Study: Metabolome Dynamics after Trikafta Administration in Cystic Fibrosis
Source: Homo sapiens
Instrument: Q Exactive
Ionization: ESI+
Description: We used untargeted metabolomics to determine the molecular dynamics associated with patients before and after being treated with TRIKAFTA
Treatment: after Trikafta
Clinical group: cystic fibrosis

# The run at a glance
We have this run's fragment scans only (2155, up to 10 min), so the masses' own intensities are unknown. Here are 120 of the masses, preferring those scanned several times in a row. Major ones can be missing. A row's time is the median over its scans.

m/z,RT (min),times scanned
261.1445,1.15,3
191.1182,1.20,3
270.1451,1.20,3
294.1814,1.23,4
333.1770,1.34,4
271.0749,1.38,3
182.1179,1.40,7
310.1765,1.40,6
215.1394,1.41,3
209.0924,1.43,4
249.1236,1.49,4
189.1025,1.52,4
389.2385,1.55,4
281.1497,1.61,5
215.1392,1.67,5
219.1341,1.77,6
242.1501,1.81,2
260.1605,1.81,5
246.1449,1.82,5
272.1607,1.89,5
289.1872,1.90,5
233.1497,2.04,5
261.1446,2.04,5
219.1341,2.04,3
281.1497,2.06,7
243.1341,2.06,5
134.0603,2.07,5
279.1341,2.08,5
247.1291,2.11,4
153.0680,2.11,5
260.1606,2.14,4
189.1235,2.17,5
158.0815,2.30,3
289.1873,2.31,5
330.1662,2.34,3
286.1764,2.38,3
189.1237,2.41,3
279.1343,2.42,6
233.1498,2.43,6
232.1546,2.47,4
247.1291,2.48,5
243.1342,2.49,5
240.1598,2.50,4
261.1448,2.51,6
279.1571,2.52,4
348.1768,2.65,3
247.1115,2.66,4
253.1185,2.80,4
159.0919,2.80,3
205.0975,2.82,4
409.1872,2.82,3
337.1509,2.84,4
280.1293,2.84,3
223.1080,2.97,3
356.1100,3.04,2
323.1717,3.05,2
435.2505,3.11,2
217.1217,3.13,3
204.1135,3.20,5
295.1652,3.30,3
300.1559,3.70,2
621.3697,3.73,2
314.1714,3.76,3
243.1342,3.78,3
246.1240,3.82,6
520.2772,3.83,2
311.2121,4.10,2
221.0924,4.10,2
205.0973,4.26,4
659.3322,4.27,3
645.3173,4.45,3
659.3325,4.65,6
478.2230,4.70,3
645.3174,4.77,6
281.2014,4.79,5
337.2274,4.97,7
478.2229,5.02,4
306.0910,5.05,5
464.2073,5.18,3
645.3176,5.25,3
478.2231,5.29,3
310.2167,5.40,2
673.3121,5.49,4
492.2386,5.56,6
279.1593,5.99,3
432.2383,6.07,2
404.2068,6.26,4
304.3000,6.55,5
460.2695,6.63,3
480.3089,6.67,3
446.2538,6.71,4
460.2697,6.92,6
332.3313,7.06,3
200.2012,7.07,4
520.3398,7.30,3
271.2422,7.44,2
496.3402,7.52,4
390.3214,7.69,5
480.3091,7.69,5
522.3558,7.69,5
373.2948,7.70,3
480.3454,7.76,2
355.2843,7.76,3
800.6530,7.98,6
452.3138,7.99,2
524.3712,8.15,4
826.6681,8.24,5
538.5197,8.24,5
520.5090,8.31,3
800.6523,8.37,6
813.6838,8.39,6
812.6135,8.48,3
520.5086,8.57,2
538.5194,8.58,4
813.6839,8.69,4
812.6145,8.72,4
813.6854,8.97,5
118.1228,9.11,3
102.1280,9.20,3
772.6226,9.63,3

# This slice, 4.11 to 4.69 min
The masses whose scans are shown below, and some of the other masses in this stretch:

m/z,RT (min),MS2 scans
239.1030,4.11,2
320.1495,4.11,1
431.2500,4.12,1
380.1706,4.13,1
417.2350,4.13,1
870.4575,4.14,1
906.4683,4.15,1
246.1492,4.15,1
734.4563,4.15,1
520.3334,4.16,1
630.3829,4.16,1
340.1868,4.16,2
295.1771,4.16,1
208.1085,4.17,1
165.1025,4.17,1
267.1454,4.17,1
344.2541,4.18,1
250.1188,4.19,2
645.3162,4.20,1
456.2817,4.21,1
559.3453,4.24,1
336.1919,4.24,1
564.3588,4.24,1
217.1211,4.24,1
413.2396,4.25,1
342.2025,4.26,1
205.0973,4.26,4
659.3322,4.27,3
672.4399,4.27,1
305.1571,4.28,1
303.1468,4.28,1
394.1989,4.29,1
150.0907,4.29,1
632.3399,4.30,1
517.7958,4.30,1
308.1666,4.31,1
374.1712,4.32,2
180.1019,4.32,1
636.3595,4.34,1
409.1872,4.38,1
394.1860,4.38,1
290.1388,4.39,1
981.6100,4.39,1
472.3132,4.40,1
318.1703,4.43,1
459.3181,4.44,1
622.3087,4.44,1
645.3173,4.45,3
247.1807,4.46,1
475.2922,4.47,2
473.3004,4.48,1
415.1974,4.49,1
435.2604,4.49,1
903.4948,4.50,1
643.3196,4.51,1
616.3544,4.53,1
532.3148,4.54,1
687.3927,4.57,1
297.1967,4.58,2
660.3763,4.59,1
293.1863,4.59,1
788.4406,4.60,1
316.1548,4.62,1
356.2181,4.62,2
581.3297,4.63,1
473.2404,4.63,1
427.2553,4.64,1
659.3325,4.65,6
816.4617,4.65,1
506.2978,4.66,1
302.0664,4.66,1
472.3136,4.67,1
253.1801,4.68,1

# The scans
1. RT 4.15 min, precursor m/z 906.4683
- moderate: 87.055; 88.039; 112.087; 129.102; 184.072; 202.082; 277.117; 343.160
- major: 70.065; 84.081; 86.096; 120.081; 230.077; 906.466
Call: Likely formula C40H63N11O13 ([M+H]+, ion C40H64N11O13+).
Annotated peaks: m/z 70.065 C4H8N+; m/z 84.081 C5H10N+; m/z 86.096 C5H12N+; m/z 87.055 C3H7N2O+; m/z 88.039 C3H6NO2+; m/z 112.087 C5H10N3+; m/z 120.081 C8H10N+; m/z 129.102 C6H13N2O+; m/z 184.072 C7H10N3O3+; m/z 202.082 C7H12N3O4+; m/z 230.077 C8H12N3O5+; m/z 277.117 C12H15N5O3+•; m/z 906.466 C40H64N11O13+ precursor

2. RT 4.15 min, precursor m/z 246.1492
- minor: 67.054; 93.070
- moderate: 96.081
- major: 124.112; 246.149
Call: Tentatively 3beta-Benzoyloxytropane, CN1C2CCC1CC(OC(=O)c1ccccc1)C2 (C15H19NO2, [M+H]+). Likely class: Benzene and substituted derivatives.
Ranked candidates for C15H19NO2 [M+H]+: 3beta-Benzoyloxytropane, CN1C2CCC1CC(OC(=O)c1ccccc1)C2 (63%); something else (37%)
Annotated peaks: m/z 67.054 C5H7+; m/z 93.070 C7H9+; m/z 96.081 C6H10N+; m/z 124.112 C8H14N+; m/z 246.149 C15H20NO2+ precursor

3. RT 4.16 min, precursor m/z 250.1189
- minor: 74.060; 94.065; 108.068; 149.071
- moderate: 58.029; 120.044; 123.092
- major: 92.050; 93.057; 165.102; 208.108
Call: Ion formula C12H16N3O3+; adduct and structure open.
Annotated peaks: m/z 58.029 C2H4NO+; m/z 74.060 C3H8NO+; m/z 92.050 C6H6N+; m/z 93.057 C6H7N+•; m/z 94.065 C6H8N+; m/z 120.044 C7H6NO+; m/z 123.092 C7H11N2+; m/z 149.071 C8H9N2O+; m/z 165.102 C9H13N2O+ loss of C3H3NO2; m/z 208.108 C10H14N3O2+ loss of C2H2O

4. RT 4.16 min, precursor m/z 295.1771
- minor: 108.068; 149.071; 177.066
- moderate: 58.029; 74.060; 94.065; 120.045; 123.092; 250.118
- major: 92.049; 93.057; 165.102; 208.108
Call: Neutral losses: C2H7N to 250.118. By mass alone: 165.102 C9H13N2O+, 123.092 C7H11N2+, 94.065 C6H8N+, 92.049 C6H6N+, 74.060 C3H8NO+, 58.029 C2H4NO+. Tentative formulas, best first: C14H23N4O3+, score 0.45. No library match.

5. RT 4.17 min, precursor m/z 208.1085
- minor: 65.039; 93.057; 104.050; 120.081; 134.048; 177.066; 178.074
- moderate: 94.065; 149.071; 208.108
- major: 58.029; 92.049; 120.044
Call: Ion formula C10H14N3O2+; adduct and structure open.
Annotated peaks: m/z 58.029 C2H4NO+; m/z 65.039 C5H5+; m/z 92.049 C6H6N+; m/z 94.065 C6H8N+; m/z 104.050 C7H6N+; m/z 120.044 C7H6NO+ loss of C3H8N2O; m/z 120.081 C8H10N+ loss of C2H4N2O2; m/z 149.071 C8H9N2O+ loss of C2H5NO; m/z 177.066 C9H9N2O2+ loss of CH5N; m/z 208.108 C10H14N3O2+ precursor

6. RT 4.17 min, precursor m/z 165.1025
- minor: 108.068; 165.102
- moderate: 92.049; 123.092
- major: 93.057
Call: Ion formula C9H13N2O+; adduct and structure open. Likely class: Benzene and substituted derivatives.
Annotated peaks: m/z 92.049 C6H6N+ loss of C3H7NO; m/z 93.057 C6H7N+•; m/z 123.092 C7H11N2+ loss of C2H2O; m/z 165.102 C9H13N2O+ precursor

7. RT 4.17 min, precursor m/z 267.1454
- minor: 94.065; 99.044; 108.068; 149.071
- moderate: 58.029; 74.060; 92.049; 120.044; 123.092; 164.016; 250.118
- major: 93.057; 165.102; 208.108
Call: Ion formula probably C12H19N4O3+.
Ranked candidates for C12H15N3O3 [M+NH4]+: 2-(N-[acetyl(methyl)amino]anilino)-N-methyl-2-oxoacetamide, CNC(=O)C(=O)N(c1ccccc1)N(C)C(C)=O (10%); something else (90%)
Annotated peaks: m/z 58.029 C2H4NO+; m/z 74.060 C3H8NO+; m/z 92.049 C6H6N+; m/z 93.057 C6H7N+•; m/z 94.065 C6H8N+; m/z 99.044 C5H7O2+; m/z 120.044 C7H6NO+; m/z 123.092 C7H11N2+; m/z 149.071 C8H9N2O+; m/z 165.102 C9H13N2O+; m/z 208.108 C10H14N3O2+ loss of C2H5NO; m/z 250.118 C12H16N3O3+ loss of NH3

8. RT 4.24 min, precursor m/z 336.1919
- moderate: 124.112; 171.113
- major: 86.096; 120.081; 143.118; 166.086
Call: Likely formula C17H25N3O4 ([M+H]+, ion C17H26N3O4+).
Ranked candidates for C17H25N3O4 [M+H]+: Gly-Leu-Phe, CC(C)CC(NC(=O)CN)C(=O)NC(Cc1ccccc1)C(=O)O (20%); Leu-Gly-Phe, CC(C)CC(N)C(=O)NCC(=O)NC(Cc1ccccc1)C(=O)O (5%); Val-Ala-Phe, CC(NC(=O)C(N)C(C)C)C(=O)NC(Cc1ccccc1)C(=O)O (4%); something else (71%)
Annotated peaks: m/z 86.096 C5H12N+; m/z 120.081 C8H10N+; m/z 124.112 C8H14N+; m/z 143.118 C7H15N2O+; m/z 166.086 C9H12NO2+; m/z 171.113 C8H15N2O2+

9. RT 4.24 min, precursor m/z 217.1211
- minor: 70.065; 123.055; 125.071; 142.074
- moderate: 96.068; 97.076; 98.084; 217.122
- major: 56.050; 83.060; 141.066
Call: By mass alone: 97.076 C5H9N2+, 83.060 C4H7N2+, 56.050 C3H6N+. Formula: undetermined. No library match.

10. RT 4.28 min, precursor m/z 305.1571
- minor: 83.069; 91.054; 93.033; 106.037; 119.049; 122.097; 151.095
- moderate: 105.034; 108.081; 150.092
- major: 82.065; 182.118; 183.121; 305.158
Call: Ion formula probably C17H22NO4+. The selected precursor is its M+1 isotope peak.

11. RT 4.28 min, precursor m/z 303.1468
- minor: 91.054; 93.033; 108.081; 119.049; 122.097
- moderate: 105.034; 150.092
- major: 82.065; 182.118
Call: By mass alone: 150.092 C9H12NO+, 122.097 C8H12N+, 108.081 C7H10N+, 91.054 C7H7+, 82.065 C5H8N+. Tentative formulas, best first: C13H24N2O4P+, score 0.46. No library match.

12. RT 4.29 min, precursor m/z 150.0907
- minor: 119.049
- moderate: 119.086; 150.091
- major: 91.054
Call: Ion formula C9H12NO+; adduct and structure open. Likely class: Benzene and substituted derivatives.
Annotated peaks: m/z 91.054 C7H7+ loss of C2H5NO; m/z 119.049 C8H7O+ loss of CH5N; m/z 150.091 C9H12NO+ precursor

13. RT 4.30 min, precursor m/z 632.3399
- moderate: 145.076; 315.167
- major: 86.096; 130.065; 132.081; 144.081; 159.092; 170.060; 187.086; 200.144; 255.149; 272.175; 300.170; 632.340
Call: Likely formula C30H45N7O8 ([M+H]+, ion C30H46N7O8+). Likely class: Polypeptides.
Annotated peaks: m/z 86.096 C5H12N+; m/z 130.065 C9H8N+; m/z 132.081 C9H10N+; m/z 144.081 C10H10N+; m/z 145.076 C9H9N2+; m/z 159.092 C10H11N2+; m/z 170.060 C11H8NO+; m/z 187.086 C11H11N2O+; m/z 200.144 C14H18N+; m/z 255.149 C16H19N2O+; m/z 272.175 C16H22N3O+; m/z 300.170 C17H22N3O2+; m/z 315.167 C13H23N4O5+; m/z 632.340 C30H46N7O8+ precursor

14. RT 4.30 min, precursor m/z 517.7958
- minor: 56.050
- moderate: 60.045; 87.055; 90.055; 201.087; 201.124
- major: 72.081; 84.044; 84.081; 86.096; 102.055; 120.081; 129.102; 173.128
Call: By mass alone: 173.128 C8H17N2O2+, 129.102 C6H13N2O+, 120.081 C8H10N+, 102.055 C4H8NO2+, 90.055 C3H8NO2+, 87.055 C3H7N2O+, 86.096 C5H12N+, 84.081 C5H10N+, 84.044 C4H6NO+, 72.081 C4H10N+, 60.045 C2H6NO+, 56.050 C3H6N+. Commonly read as 120.081 (phenylalanine immonium), 86.096 (leucine or isoleucine immonium), 84.081 (lysine or pipecolate immonium), though other structures fit. Formula: undetermined. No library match.

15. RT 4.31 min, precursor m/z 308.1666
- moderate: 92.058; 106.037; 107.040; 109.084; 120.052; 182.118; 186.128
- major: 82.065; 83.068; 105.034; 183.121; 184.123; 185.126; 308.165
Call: By mass alone: 82.065 C5H8N+. Formula: undetermined. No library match.

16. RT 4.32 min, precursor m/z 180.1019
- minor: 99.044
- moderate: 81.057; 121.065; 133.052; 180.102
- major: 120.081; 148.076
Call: Ion formula C10H14NO2+; adduct and structure open.
Annotated peaks: m/z 99.044 C5H7O2+ loss of C5H7N; m/z 120.081 C8H10N+ loss of C2H4O2; m/z 121.065 C8H9O+ loss of C2H5NO; m/z 133.052 C8H7NO+•; m/z 148.076 C9H10NO+ loss of CH4O; m/z 180.102 C10H14NO2+ precursor

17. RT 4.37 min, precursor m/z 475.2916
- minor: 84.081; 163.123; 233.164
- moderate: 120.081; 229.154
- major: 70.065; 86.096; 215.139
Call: Ion formula C25H39N4O5+; adduct and structure open. Likely class: Polypeptides.
Annotated peaks: m/z 70.065 C4H8N+; m/z 84.081 C5H10N+; m/z 86.096 C5H12N+; m/z 120.081 C8H10N+; m/z 163.123 C10H15N2+; m/z 215.139 C10H19N2O3+; m/z 229.154 C11H21N2O3+; m/z 233.164 C14H21N2O+

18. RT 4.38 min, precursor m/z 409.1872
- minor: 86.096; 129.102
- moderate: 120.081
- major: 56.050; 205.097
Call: [2M+H]+ of C11H12N2O2, probably 4-hydroxyantipyrine, Cc1c(O)c(=O)n(-c2ccccc2)n1C. Another ion of the same compound would help confirm this.
Annotated peaks: m/z 56.050 C3H6N+; m/z 86.096 C5H12N+; m/z 120.081 C8H10N+; m/z 129.102 C6H13N2O+; m/z 205.097 C11H13N2O2+

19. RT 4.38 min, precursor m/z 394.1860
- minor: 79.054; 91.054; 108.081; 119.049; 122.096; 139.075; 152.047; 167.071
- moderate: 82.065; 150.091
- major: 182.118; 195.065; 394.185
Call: Tentatively COC(=O)C1C(OC(=O)c2cc(OC)c(OC)c(OC)c2)CC2CCC1N2C (C20H27NO7, [M+H]+). Likely class: Benzene and substituted derivatives.
Ranked candidates for C20H27NO7 [M+H]+: COC(=O)C1C(OC(=O)c2cc(OC)c(OC)c(OC)c2)CC2CCC1N2C (67%); something else (33%)
Annotated peaks: m/z 79.054 C6H7+; m/z 82.065 C5H8N+; m/z 91.054 C7H7+; m/z 108.081 C7H10N+; m/z 119.049 C8H7O+; m/z 122.096 C8H12N+; m/z 139.075 C8H11O2+; m/z 150.091 C9H12NO+; m/z 167.071 C9H11O3+; m/z 182.118 C10H16NO2+; m/z 195.065 C10H11O4+; m/z 394.185 C20H28NO7+ precursor

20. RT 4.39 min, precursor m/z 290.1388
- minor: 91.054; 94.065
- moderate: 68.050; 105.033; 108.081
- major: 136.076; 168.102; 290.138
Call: Norcocaine, C16H19NO4, [M+H]+, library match (level 2). SMILES C1(C(=O)OC)C2CCC(CC1OC(=O)c1ccccc1)N2 No standard was run, so an isomer is possible. Class: Benzene and substituted derivatives.
Annotated peaks: m/z 68.050 C4H6N+; m/z 91.054 C7H7+; m/z 94.065 C6H8N+; m/z 105.033 C7H5O+ benzoyl; m/z 108.081 C7H10N+; m/z 136.076 C8H10NO+; m/z 168.102 C9H14NO2+; m/z 290.138 C16H20NO4+ precursor

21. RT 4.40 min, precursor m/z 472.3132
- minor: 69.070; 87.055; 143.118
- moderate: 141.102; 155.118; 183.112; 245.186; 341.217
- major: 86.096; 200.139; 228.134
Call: Likely formula C22H41N5O6 ([M+H]+, ion C22H42N5O6+).
Annotated peaks: m/z 69.070 C5H9+; m/z 86.096 C5H12N+; m/z 87.055 C3H7N2O+; m/z 141.102 C7H13N2O+; m/z 143.118 C7H15N2O+; m/z 155.118 C8H15N2O+; m/z 183.112 C9H15N2O2+; m/z 200.139 C9H18N3O2+; m/z 228.134 C10H18N3O3+; m/z 245.186 C12H25N2O3+; m/z 341.217 C16H29N4O4+

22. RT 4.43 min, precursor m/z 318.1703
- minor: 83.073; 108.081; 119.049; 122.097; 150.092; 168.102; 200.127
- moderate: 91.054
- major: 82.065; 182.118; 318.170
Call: Ion formula C18H24NO4+; adduct and structure open. Likely class: Tropane alkaloids.
Annotated peaks: m/z 82.065 C5H8N+; m/z 91.054 C7H7+; m/z 108.081 C7H10N+; m/z 119.049 C8H7O+; m/z 122.097 C8H12N+; m/z 150.092 C9H12NO+; m/z 168.102 C9H14NO2+; m/z 182.118 C10H16NO2+; m/z 200.127 C10H18NO3+; m/z 318.170 C18H24NO4+ precursor

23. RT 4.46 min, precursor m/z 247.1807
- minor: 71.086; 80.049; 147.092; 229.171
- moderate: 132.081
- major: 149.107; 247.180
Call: Likely formula C15H22N2O ([M+H]+, ion C15H23N2O+). Likely class: Pyridines and derivatives.
Ranked candidates for C15H22N2O [M+H]+: CCCCCC(=O)N1CCCC1c1cccnc1 (44%); CC(C)CCC(=O)N1CCCC1c1cccnc1 (in silico) (5%); something else (51%)
Annotated peaks: m/z 71.086 C5H11+; m/z 80.049 C5H6N+; m/z 132.081 C9H10N+; m/z 147.092 C9H11N2+; m/z 149.107 C9H13N2+ loss of C6H10O; m/z 229.171 C15H21N2+ loss of H2O; m/z 247.180 C15H23N2O+ precursor

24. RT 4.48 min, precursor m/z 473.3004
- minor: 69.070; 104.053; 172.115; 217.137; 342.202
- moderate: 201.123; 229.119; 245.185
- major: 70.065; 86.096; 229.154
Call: By mass alone: 86.096 C5H12N+, 70.065 C4H8N+, 69.070 C5H9+. Commonly read as 86.096 (leucine or isoleucine immonium), 70.065 (proline immonium), though other structures fit. Tentative formulas, best first: C27H41N2O5+, score 0.21. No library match.

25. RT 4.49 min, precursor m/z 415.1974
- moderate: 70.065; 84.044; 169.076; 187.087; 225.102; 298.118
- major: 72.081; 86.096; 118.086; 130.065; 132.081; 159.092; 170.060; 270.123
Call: Likely formula C21H26N4O5 ([M+H]+, ion C21H27N4O5+). Likely class: Carboxylic acids and derivatives.
Ranked candidates for C21H26N4O5 [M+H]+: CC(C)C(NC(=O)C(Cc1c[nH]c2ccccc12)NC(=O)C1CCC(=O)N1)C(=O)O (in silico) (17%); something else (83%)
Annotated peaks: m/z 70.065 C4H8N+; m/z 72.081 C4H10N+; m/z 84.044 C4H6NO+; m/z 86.096 C5H12N+; m/z 118.086 C5H12NO2+; m/z 130.065 C9H8N+; m/z 132.081 C9H10N+; m/z 159.092 C10H11N2+; m/z 169.076 C11H9N2+; m/z 170.060 C11H8NO+; m/z 187.087 C11H11N2O+; m/z 225.102 C14H13N2O+; m/z 270.123 C15H16N3O2+; m/z 298.118 C16H16N3O3+

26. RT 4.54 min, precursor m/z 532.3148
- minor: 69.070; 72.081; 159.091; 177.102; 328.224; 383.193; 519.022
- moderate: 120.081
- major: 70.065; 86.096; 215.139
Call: Likely formula C27H41N5O6 ([M+H]+, ion C27H42N5O6+). Likely class: Polypeptides.
Ranked candidates for C27H41N5O6 [M+H]+: CCC(C)C(NC(=O)CN)C(=O)NC(Cc1ccccc1)C(=O)N1CCCC1C(=O)NC(C(=O)O)C(C)C (in silico) (18%); something else (82%)
Annotated peaks: m/z 69.070 C5H9+; m/z 70.065 C4H8N+; m/z 72.081 C4H10N+; m/z 86.096 C5H12N+; m/z 120.081 C8H10N+; m/z 159.091 C10H11N2+; m/z 177.102 C10H13N2O+; m/z 215.139 C10H19N2O3+; m/z 383.193 C17H27N4O6+

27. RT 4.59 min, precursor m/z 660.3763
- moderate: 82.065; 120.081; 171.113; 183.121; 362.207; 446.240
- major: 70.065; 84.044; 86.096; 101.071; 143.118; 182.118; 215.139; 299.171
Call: By mass alone: 171.113 C8H15N2O2+, 143.118 C7H15N2O+, 120.081 C8H10N+, 101.071 C4H9N2O+, 86.096 C5H12N+, 84.044 C4H6NO+, 82.065 C5H8N+, 70.065 C4H8N+. Commonly read as 120.081 (phenylalanine immonium), 86.096 (leucine or isoleucine immonium), 84.044 (glutamate or glutamine fragment), though other structures fit. Tentative formulas, best first: C37H50N5O6+, score 0.13. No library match.

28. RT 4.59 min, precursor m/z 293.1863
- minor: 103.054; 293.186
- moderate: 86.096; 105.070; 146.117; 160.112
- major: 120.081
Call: Likely formula C16H24N2O3 ([M+H]+, ion C16H25N2O3+). Likely class: Carboxylic acids and derivatives.
Ranked candidates for C16H24N2O3 [M+H]+: COC(=O)C(CC(C)C)NC(=O)C(N)Cc1ccccc1 (46%); COC(=O)C(Cc1ccccc1)NC(=O)C(N)CC(C)C (7%); CCC(C)C(NC(=O)C(N)Cc1ccccc1)C(=O)OC (in silico) (3%); something else (44%)
Annotated peaks: m/z 86.096 C5H12N+; m/z 103.054 C8H7+; m/z 105.070 C8H9+; m/z 120.081 C8H10N+; m/z 146.117 C7H16NO2+; m/z 160.112 C11H14N+; m/z 293.186 C16H25N2O3+ precursor

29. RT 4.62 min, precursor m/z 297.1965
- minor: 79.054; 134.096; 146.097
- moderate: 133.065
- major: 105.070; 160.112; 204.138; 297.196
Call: Likely formula C19H24N2O ([M+H]+, ion C19H25N2O+).
Ranked candidates for C19H24N2O [M+H]+: 4-anilino-1-(2-phenylethyl)piperidin-3-ol, OC1CN(CCc2ccccc2)CCC1Nc1ccccc1 (in silico) (15%); something else (85%)
Annotated peaks: m/z 79.054 C6H7+; m/z 105.070 C8H9+; m/z 133.065 C9H9O+; m/z 134.096 C9H12N+; m/z 146.097 C10H12N+; m/z 160.112 C11H14N+; m/z 204.138 C13H18NO+ loss of C6H7N; m/z 297.196 C19H25N2O+ precursor

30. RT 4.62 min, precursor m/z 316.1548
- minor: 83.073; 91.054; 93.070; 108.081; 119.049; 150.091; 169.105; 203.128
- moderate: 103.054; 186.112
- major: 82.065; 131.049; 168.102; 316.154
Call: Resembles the [M+H]+ spectrum of Benzoylecgonine (CN1C2CCC1C(C(=O)O)C(OC(=O)c1ccccc1)C2, m/z 290.1387); the precursor differs by +C2H2. So [M+H]+ of C18H21NO4. Suggests C2H2 more (two carbons and a double bond). The scaffold is a hypothesis.
Annotated peaks: m/z 82.065 C5H8N+; m/z 91.054 C7H7+; m/z 93.070 C7H9+; m/z 103.054 C8H7+; m/z 108.081 C7H10N+; m/z 119.049 C8H7O+; m/z 131.049 C9H7O+; m/z 150.091 C9H12NO+; m/z 168.102 C9H14NO2+; m/z 316.154 C18H22NO4+ precursor

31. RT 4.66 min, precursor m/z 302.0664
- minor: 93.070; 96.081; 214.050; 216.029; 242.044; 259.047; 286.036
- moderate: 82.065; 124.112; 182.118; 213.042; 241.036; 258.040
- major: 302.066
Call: Ion formula probably C15H12NO6+.
Ranked candidates for C15H11NO6 [M+H]+: COc1c(O)cc2oc3cc(C)ncc3c(=O)c2c1C(=O)O (26%); 8,9-dimethoxy-7-oxophenoxazine-2-carboxylic acid, COc1c2nc3cc(C(=O)O)ccc3oc-2cc(=O)c1OC (7%); COc1cc2nc3cc(C(=O)O)ccc3oc-2c(OC)c1=O (in silico) (3%); something else (64%)
Annotated peaks: m/z 213.042 C12H7NO3+•; m/z 214.050 C12H8NO3+ loss of C3H4O3; m/z 216.029 C11H6NO4+ loss of C4H6O2; m/z 241.036 C13H7NO4+•; m/z 242.044 C13H8NO4+ loss of C2H4O2; m/z 258.040 C13H8NO5+ loss of C2H4O; m/z 259.047 C13H9NO5+•; m/z 302.066 C15H12NO6+ precursor

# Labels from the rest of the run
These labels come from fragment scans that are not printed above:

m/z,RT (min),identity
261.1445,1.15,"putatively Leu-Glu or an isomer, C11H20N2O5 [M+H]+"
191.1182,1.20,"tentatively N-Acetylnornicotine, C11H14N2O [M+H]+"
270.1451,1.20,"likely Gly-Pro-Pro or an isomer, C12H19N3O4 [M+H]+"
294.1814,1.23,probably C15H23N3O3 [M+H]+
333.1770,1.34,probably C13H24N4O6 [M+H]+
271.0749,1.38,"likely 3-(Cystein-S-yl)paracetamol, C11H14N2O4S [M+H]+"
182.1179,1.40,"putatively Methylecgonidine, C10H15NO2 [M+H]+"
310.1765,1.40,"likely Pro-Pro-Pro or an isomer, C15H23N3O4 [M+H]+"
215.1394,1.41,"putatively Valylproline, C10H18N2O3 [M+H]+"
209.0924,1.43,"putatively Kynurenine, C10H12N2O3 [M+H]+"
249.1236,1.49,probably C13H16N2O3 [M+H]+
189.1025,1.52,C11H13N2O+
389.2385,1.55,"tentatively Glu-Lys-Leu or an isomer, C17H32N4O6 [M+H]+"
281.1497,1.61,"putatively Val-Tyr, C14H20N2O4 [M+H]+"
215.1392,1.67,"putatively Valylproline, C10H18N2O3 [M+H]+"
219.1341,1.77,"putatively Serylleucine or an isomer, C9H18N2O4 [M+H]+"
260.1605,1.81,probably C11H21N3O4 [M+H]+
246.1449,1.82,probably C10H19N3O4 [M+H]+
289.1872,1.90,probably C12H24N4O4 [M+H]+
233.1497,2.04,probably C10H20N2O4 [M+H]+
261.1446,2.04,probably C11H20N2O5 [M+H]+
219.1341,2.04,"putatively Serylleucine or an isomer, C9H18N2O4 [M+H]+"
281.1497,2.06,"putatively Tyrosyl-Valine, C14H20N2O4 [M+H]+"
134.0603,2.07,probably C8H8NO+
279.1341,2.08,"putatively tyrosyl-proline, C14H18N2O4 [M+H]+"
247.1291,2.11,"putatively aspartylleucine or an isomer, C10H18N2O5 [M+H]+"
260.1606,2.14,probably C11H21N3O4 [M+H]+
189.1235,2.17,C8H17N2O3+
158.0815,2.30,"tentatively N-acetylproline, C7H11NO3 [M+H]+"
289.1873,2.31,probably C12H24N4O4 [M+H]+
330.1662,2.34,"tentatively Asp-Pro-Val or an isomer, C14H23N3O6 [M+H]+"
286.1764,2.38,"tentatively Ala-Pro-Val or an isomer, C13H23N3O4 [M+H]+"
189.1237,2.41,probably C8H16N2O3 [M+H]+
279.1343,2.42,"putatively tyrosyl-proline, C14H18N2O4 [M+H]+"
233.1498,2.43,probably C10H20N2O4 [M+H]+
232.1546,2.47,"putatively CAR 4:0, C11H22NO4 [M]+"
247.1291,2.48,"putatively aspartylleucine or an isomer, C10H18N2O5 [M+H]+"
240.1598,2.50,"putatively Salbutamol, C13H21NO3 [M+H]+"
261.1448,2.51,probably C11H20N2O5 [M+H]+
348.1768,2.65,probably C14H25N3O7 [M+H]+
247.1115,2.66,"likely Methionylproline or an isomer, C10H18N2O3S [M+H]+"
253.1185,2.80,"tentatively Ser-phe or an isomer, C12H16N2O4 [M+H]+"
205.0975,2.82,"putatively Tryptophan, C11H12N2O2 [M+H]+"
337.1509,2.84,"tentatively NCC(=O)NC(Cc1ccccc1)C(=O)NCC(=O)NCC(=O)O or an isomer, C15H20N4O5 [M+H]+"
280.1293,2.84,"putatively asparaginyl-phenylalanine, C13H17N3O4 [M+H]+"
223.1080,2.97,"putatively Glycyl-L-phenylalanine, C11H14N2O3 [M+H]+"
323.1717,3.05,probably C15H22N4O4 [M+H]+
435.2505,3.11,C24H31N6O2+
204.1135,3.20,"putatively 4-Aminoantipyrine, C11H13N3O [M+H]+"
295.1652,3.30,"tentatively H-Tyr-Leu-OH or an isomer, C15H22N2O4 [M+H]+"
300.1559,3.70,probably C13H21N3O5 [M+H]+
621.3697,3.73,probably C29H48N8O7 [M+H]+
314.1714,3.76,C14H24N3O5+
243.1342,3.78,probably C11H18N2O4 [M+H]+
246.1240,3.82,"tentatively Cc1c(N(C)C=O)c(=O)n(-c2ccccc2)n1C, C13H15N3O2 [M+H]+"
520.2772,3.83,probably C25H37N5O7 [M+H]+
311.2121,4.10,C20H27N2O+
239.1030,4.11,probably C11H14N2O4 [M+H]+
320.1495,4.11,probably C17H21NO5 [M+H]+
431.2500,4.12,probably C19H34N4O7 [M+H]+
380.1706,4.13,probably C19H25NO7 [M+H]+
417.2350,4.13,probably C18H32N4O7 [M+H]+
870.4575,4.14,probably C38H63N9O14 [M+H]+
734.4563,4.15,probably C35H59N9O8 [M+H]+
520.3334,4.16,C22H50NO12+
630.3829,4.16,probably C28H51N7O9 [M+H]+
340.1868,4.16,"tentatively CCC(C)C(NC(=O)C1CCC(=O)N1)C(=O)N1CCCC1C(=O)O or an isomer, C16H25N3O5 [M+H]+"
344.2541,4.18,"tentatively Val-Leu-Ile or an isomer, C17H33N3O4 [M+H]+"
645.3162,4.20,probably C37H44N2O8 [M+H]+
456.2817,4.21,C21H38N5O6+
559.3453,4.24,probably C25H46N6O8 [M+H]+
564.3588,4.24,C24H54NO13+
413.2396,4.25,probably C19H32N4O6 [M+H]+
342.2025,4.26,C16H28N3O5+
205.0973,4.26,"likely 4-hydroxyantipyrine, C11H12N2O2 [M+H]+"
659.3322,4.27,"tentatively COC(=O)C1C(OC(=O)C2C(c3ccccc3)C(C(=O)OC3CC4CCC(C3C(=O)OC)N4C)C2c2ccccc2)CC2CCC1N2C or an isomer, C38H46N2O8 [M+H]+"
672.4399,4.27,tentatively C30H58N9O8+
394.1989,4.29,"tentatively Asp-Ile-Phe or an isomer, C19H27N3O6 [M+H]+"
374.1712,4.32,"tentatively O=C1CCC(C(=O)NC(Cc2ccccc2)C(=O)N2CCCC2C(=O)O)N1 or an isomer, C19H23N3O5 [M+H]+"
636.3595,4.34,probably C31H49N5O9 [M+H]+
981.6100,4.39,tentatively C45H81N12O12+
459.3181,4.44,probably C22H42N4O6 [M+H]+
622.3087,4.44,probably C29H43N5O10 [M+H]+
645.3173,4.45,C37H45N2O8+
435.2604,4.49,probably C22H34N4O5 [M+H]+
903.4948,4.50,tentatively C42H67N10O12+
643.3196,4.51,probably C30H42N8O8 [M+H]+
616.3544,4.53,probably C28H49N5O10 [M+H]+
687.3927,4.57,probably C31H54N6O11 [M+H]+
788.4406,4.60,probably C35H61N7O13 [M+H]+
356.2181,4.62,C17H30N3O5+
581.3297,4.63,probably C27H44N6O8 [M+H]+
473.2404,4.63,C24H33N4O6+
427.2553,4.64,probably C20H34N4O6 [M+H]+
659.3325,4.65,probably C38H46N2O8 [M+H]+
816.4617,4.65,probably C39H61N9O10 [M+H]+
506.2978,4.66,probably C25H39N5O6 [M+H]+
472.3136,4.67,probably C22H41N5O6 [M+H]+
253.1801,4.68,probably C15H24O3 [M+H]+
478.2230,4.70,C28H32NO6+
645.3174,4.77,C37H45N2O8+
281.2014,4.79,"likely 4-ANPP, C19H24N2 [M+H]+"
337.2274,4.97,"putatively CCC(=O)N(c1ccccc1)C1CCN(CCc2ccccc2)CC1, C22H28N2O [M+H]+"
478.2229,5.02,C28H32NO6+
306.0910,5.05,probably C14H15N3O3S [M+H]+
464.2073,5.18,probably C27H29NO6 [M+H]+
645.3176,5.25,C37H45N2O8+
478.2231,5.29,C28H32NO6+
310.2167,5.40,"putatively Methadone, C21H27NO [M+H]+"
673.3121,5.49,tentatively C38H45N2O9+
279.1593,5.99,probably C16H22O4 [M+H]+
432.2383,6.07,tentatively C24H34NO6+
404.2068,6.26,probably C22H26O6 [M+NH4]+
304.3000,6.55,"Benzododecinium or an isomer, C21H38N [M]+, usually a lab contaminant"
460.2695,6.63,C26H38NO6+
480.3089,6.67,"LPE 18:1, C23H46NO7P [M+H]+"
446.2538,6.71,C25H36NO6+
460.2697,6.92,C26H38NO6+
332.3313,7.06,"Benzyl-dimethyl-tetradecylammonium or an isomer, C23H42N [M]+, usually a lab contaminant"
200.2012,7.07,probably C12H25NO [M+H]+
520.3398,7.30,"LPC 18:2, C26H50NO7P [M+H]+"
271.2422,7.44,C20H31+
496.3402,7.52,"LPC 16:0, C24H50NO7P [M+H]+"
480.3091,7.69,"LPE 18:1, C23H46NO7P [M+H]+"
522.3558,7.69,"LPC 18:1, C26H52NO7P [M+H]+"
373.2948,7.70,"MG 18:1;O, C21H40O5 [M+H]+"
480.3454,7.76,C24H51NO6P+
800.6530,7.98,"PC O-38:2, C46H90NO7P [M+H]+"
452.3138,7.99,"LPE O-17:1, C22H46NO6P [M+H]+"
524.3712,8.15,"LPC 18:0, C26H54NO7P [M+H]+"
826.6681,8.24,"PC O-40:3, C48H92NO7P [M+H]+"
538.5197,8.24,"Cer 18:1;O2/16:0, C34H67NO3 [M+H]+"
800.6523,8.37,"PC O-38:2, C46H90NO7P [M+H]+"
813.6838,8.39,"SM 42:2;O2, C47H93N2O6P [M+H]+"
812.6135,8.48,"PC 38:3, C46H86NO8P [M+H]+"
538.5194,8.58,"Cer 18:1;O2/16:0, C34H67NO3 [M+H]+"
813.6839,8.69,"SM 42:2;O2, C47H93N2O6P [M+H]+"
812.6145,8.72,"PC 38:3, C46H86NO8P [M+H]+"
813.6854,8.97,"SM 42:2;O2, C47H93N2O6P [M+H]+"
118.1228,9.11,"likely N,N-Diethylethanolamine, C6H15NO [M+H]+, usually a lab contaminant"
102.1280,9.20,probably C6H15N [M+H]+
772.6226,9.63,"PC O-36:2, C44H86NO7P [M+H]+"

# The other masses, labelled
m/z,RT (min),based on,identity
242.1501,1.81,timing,probably [M+H-H2O]+ of the molecule that gives 260.1605 (C11H21N3O4)
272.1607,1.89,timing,probably [M+H-NH3]+ of the molecule that gives 289.1872 (C12H24N4O4)
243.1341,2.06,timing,probably [M+H-NH3]+ of the molecule that gives 260.1606 (C11H21N3O4)
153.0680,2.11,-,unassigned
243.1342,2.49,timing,probably [M+H-H2O]+ of the molecule that gives 261.1448 (C11H20N2O5)
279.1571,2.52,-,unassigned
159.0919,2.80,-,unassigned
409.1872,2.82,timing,probably [2M+H]+ of the molecule that gives 205.0975 (putatively Tryptophan)
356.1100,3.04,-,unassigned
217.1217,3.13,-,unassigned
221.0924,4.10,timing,probably [M+H-H2O]+ of the molecule that gives 239.1030 (C11H14N2O4)
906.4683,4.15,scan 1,probably C40H63N11O13 [M+H]+
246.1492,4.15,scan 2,"tentatively 3beta-Benzoyloxytropane, C15H19NO2 [M+H]+"
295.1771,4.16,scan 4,unassigned
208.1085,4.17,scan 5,C10H14N3O2+
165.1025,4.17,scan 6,C9H13N2O+
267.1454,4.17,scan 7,tentatively C12H19N4O3+
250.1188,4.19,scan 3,C12H16N3O3+
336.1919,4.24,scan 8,probably C17H25N3O4 [M+H]+
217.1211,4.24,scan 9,unassigned
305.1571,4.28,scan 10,perhaps an isotope peak of C17H22NO4+
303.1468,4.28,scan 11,unassigned
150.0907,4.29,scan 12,C9H12NO+
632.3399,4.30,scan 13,probably C30H45N7O8 [M+H]+
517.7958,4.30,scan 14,unassigned
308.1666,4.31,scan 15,unassigned
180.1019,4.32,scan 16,C10H14NO2+
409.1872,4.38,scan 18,"likely 4-hydroxyantipyrine, C11H12N2O2 [2M+H]+"
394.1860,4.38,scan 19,"tentatively COC(=O)C1C(OC(=O)c2cc(OC)c(OC)c(OC)c2)CC2CCC1N2C, C20H27NO7 [M+H]+"
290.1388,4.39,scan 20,"putatively Norcocaine, C16H19NO4 [M+H]+"
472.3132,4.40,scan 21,probably C22H41N5O6 [M+H]+
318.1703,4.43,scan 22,C18H24NO4+
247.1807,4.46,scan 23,probably C15H22N2O [M+H]+
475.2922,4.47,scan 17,C25H39N4O5+
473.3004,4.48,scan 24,unassigned
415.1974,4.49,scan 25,probably C21H26N4O5 [M+H]+
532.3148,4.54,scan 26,probably C27H41N5O6 [M+H]+
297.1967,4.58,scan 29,probably C19H24N2O [M+H]+
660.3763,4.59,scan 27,unassigned
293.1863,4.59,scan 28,probably C16H24N2O3 [M+H]+
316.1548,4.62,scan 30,probably C18H21NO4 [M+H]+
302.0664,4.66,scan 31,tentatively C15H12NO6+
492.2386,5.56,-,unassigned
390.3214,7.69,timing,probably [M+NH4]+ of the molecule that gives 373.2948 (MG 18:1;O)
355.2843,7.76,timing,probably [M+H-H2O]+ of the molecule that gives 373.2948 (MG 18:1;O)
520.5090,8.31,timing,probably [M+H-H2O]+ of the molecule that gives 538.5197 (Cer 18:1;O2/16:0)
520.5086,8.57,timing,probably [M+H-H2O]+ of the molecule that gives 538.5194 (Cer 18:1;O2/16:0)

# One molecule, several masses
- At 1.81 min, 2 masses probably come from one molecule, C11H21N3O4: 260.1605 [M+H]+ and 242.1501 [M+H-H2O]+.
- At 1.90 min, 2 masses probably come from one molecule, C12H24N4O4: 289.1872 [M+H]+ and 272.1607 [M+H-NH3]+.
- At 2.14 min, 2 masses probably come from one molecule, C11H21N3O4: 260.1606 [M+H]+ and 243.1341 [M+H-NH3]+.
- At 2.51 min, 2 masses probably come from one molecule, C11H20N2O5: 261.1448 [M+H]+ and 243.1342 [M+H-H2O]+.
- At 2.82 min, 2 masses probably come from one molecule, putatively Tryptophan (C11H12N2O2): 205.0975 [M+H]+ and 409.1872 [2M+H]+.
- At 4.11 min, 2 masses probably come from one molecule, C11H14N2O4: 239.1030 [M+H]+ and 221.0924 [M+H-H2O]+.
- At 7.70 min, 3 masses probably come from one molecule, MG 18:1;O (C21H40O5): 373.2948 [M+H]+, 390.3214 [M+NH4]+ and 355.2843 [M+H-H2O]+.
- At 8.24 min, 2 masses probably come from one molecule, Cer 18:1;O2/16:0 (C34H67NO3): 538.5197 [M+H]+ and 520.5090 [M+H-H2O]+.
- At 8.58 min, 2 masses probably come from one molecule, Cer 18:1;O2/16:0 (C34H67NO3): 538.5194 [M+H]+ and 520.5086 [M+H-H2O]+.